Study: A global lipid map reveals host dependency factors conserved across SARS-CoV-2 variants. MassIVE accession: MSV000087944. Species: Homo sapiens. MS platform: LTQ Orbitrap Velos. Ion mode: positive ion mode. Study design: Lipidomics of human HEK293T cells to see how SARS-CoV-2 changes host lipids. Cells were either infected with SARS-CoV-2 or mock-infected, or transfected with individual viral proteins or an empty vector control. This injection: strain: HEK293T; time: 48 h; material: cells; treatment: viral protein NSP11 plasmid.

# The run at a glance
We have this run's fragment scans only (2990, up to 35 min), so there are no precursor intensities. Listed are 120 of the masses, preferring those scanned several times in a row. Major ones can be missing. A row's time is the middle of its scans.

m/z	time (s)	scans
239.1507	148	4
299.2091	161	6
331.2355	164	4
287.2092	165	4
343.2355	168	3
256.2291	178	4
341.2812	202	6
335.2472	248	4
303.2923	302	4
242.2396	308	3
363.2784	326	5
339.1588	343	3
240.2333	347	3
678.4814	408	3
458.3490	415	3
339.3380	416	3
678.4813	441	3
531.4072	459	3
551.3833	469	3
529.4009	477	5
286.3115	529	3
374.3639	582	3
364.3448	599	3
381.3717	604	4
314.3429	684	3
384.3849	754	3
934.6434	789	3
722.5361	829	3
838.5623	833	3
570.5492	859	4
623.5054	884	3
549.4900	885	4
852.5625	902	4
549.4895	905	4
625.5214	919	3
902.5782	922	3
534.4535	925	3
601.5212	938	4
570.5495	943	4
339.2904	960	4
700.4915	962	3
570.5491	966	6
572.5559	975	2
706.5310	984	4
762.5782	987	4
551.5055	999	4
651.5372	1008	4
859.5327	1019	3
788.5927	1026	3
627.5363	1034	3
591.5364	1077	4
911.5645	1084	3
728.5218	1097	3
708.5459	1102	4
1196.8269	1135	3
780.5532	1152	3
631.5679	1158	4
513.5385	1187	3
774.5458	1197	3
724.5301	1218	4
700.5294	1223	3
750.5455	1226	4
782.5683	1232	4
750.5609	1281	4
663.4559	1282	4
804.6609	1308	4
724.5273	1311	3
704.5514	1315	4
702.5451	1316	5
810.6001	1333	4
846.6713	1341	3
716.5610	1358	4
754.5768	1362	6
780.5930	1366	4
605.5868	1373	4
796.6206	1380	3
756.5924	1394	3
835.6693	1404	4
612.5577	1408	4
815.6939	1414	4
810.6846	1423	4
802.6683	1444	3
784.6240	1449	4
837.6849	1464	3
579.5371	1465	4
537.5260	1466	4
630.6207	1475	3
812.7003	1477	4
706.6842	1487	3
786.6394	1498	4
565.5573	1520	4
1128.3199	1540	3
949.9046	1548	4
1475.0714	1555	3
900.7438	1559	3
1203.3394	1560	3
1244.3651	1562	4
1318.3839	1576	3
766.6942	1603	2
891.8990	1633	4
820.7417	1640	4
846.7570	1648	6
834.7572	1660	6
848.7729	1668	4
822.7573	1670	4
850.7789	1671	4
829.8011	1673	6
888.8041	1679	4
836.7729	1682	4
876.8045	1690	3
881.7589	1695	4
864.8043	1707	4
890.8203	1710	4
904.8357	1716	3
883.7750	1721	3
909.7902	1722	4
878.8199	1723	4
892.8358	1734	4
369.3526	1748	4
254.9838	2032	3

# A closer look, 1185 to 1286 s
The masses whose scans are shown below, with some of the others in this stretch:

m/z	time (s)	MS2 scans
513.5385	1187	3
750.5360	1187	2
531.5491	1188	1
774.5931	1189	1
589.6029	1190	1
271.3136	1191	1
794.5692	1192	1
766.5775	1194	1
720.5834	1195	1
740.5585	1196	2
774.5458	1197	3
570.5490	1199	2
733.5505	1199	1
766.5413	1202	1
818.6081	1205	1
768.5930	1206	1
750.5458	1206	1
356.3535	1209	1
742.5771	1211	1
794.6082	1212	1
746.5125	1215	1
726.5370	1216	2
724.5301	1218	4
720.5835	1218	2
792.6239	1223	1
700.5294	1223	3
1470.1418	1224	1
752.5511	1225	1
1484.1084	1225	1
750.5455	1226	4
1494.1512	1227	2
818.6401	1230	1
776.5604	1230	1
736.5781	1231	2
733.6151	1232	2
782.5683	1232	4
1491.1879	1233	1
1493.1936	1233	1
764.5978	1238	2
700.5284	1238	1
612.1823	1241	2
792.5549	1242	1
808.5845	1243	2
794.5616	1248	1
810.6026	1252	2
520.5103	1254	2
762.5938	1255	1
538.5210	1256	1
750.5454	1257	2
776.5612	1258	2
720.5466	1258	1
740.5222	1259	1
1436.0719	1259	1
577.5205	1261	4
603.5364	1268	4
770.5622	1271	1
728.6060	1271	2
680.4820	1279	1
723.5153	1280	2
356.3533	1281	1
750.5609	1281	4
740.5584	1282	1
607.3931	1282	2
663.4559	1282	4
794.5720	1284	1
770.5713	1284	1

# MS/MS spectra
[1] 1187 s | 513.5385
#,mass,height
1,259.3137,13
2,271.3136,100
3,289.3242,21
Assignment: Reads as inorganic or metal-containing ion. A better scan would help confirm this. (p = 0.78)

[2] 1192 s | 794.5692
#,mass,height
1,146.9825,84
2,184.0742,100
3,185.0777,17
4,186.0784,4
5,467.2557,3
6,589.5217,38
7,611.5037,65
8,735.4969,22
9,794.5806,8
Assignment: Neutral losses: C3H9N to 735.4969. Ion formula probably C43H82NNaO8P+. (p = 0.67) Likely class: Glycerophospholipids.

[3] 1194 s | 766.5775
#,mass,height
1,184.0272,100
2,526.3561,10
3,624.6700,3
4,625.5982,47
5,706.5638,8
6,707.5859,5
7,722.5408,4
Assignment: Ion formula probably C44H81NO7P+. A better scan would help confirm this.

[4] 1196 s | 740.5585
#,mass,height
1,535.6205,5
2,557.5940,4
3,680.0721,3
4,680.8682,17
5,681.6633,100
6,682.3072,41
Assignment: Ion formula probably C40H80NNaO7P+. A better scan would help confirm this. Much of the strong signal is not assigned to this ion.

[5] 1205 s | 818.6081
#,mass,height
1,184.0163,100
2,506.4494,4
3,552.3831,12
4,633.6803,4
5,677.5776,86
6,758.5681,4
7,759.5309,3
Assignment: Likely the lipid PC O-40:7 (C48H84NO7P, [M+H]+). A better scan would help confirm this. (p = 0.76)

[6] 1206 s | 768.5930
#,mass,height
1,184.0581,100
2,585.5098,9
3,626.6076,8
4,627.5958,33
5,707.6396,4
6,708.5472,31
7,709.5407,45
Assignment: Ion formula probably C44H83NO7P+.

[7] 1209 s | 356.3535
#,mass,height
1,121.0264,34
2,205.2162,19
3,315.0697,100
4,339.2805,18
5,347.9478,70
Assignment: Ion formula C22H46NO2+; adduct and structure open.

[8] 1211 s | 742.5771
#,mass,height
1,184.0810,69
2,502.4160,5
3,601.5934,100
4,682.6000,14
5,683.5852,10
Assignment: Ion formula probably C42H81NO7P+. A better scan would help confirm this. (p = 0.78)

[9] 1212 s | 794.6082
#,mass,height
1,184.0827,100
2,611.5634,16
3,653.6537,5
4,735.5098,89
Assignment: Ion formula probably C46H85NO7P+. A better scan would help confirm this.

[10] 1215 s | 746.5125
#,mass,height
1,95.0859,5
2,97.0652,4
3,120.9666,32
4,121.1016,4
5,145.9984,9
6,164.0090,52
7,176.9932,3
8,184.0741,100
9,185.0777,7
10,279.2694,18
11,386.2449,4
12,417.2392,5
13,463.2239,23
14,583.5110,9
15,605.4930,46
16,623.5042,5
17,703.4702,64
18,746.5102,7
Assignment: Neutral losses: C2H8NO4P to 605.4930. Ion formula probably C41H74NNaO7P+. (p = 0.72) Likely class: Glycerophospholipids.

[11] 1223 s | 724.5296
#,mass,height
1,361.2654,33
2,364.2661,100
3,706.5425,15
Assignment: Ion formula probably C41H75NO7P+.

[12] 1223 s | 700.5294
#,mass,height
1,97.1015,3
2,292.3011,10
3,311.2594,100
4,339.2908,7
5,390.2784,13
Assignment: Ion formula C39H75NO7P+; adduct and structure open. (p = 1.00) Likely class: Glycerophospholipids.

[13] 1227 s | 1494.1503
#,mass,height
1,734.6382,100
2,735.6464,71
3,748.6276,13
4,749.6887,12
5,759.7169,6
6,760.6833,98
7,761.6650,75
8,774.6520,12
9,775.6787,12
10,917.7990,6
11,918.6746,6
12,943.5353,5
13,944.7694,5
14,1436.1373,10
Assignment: Ion formula probably C80H164N2NaO16P2+. Another ion of the same compound would help confirm this. Much of the strong signal is not assigned to this ion.

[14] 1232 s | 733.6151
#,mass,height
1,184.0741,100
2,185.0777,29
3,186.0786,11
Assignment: Ion formula probably C41H84N2O6P+. The selected precursor is its M+2 isotope peak. (p = 0.75)

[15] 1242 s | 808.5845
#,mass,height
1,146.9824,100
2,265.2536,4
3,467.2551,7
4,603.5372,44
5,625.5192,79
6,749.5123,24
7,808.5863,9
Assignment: Neutral losses: C3H9N to 749.5123. Ion formula C44H84NNaO8P+; adduct and structure open. (p = 0.95)

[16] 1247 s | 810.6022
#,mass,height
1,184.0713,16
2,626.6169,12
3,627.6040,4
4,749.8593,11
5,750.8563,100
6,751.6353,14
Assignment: Ion formula probably C46H85NO8P+. Much of the strong signal is not assigned to this ion.

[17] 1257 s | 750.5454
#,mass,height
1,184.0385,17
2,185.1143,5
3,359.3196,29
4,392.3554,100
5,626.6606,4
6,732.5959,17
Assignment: Ion formula probably C43H77NO7P+.

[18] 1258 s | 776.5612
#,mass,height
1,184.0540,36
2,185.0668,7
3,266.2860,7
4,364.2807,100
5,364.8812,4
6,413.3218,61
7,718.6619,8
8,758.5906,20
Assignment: Ion formula probably C45H79NO7P+. A better scan would help confirm this.

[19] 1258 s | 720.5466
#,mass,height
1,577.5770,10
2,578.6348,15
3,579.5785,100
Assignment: Ion formula probably C39H77NO8P+. The selected precursor is its M+2 isotope peak.

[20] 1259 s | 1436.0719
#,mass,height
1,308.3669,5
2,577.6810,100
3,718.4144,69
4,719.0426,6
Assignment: Ion formula probably C78H153N2O16P2+. Another ion of the same compound would help confirm this. Much of the strong signal is not assigned to this ion.

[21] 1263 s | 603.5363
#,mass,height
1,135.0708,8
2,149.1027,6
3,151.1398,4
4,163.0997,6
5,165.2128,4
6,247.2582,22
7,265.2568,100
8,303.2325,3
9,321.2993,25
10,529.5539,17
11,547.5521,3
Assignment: Ion formula probably C39H71O4+. Much of the strong signal is not assigned to this ion.

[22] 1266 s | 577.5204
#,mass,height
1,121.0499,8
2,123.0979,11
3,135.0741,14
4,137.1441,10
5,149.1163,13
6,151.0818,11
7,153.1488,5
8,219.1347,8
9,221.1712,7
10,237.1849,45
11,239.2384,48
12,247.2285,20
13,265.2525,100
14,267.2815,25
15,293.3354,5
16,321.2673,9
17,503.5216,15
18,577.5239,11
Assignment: Ion formula probably C37H69O4+.

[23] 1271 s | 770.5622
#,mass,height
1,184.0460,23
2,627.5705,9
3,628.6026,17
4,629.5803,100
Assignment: Ion formula probably C43H79NO8P+. The selected precursor is its M+2 isotope peak. (p = 0.52)

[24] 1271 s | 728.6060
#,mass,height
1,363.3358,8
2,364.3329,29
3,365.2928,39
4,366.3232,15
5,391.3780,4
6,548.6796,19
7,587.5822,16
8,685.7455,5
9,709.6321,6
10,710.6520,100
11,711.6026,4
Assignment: Ion formula probably C42H82NO8+. A better scan would help confirm this. Much of the strong signal is not assigned to this ion.

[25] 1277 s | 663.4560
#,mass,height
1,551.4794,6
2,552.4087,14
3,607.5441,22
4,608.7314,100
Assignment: Ion formula C42H64O4P+; adduct and structure open. A better scan would help confirm this. Much of the strong signal is not assigned to this ion.

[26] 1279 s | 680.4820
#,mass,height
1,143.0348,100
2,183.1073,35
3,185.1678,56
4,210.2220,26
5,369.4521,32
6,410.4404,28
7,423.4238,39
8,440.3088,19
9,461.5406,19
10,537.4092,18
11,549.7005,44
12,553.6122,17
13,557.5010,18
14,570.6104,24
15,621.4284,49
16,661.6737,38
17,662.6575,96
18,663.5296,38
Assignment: Ion formula C42H67NO4P+; adduct and structure open. Another ion of the same compound would help confirm this. Much of the strong signal is not assigned to this ion.

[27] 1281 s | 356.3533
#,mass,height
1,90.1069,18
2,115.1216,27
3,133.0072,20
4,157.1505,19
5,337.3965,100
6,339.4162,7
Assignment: Ion formula C22H46NO2+; adduct and structure open. Much of the strong signal is not assigned to this ion.

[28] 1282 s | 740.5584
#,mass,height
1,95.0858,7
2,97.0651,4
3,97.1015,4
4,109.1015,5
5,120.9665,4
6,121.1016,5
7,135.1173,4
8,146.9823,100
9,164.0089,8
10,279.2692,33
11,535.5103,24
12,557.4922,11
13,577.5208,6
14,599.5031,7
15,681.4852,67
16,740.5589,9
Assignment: Neutral losses: C3H9N to 681.4852. C40H80NNaO7P+; most likely C40H80NO7P as [M+Na]+. No structure assigned. (p = 0.88) Likely class: Glycerophospholipids.

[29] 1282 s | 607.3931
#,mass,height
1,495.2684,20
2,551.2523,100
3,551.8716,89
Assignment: Ion formula probably C38H56O4P+. A better scan would help confirm this. Much of the strong signal is not assigned to this ion.

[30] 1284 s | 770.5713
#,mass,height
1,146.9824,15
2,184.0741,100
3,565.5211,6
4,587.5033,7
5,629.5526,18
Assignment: Neutral losses: C2H8NO4P to 629.5526. Ion formula probably C43H81NO8P+. (p = 0.89) Likely class: Glycerophospholipids. A better scan would help confirm this.

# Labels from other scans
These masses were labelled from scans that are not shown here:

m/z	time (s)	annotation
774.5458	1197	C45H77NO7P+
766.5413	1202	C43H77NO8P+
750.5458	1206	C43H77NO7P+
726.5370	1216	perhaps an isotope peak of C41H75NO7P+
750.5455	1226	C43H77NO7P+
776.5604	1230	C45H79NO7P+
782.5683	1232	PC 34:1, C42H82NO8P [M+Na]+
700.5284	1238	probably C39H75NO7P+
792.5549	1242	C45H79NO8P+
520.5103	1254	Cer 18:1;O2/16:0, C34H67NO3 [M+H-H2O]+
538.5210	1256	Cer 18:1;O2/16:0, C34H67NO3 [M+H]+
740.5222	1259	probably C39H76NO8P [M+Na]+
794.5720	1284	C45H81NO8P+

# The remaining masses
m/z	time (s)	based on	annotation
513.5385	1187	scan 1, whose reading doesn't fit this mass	unknown
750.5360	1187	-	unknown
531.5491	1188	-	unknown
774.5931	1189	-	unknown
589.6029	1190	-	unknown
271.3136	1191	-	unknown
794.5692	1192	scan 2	tentatively C43H82NNaO8P+
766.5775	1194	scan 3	tentatively C44H81NO7P+
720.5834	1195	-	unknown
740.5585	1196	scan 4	tentatively C40H80NNaO7P+ (the spectrum may be mixed)
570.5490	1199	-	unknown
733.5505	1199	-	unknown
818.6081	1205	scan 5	likely PC O-40:7, C48H84NO7P [M+H]+
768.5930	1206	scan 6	tentatively C44H83NO7P+
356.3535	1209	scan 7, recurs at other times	probably C22H46NO2+ (perhaps background, or a peak's tail)
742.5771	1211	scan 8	tentatively C42H81NO7P+
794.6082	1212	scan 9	tentatively C46H85NO7P+
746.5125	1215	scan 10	tentatively C41H74NNaO7P+
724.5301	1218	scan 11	tentatively C41H75NO7P+
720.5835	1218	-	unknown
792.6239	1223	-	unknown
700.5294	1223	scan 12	C39H75NO7P+
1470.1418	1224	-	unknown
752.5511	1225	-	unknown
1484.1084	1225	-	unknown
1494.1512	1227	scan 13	tentatively C80H164N2NaO16P2+ (the spectrum may be mixed)
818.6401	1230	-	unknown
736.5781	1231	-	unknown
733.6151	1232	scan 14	perhaps an isotope peak of C41H84N2O6P+
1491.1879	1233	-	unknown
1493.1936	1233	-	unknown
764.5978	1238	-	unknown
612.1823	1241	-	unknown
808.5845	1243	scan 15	C44H84NNaO8P+
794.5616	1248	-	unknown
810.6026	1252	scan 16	tentatively C46H85NO8P+ (the spectrum may be mixed)
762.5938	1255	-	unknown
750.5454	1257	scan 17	tentatively C43H77NO7P+
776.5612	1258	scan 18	tentatively C45H79NO7P+
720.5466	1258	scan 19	perhaps an isotope peak of C39H77NO8P+
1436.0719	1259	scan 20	tentatively C78H153N2O16P2+ (the spectrum may be mixed)
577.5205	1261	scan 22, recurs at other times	tentatively C37H69O4+ (perhaps background, or a peak's tail)
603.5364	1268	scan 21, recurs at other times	tentatively C39H71O4+ (the spectrum may be mixed) (perhaps background, or a peak's tail)
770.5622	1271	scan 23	perhaps an isotope peak of C43H79NO8P+
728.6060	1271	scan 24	tentatively C42H82NO8+ (the spectrum may be mixed)
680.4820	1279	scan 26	probably C42H67NO4P+ (the spectrum may be mixed)
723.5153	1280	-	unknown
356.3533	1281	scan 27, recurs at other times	probably C22H46NO2+ (the spectrum may be mixed) (perhaps background, or a peak's tail)
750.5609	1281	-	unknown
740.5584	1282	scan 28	probably C40H80NO7P [M+Na]+
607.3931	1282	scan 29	tentatively C38H56O4P+ (the spectrum may be mixed)
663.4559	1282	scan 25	probably C42H64O4P+ (the spectrum may be mixed)
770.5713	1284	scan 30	tentatively C43H81NO8P+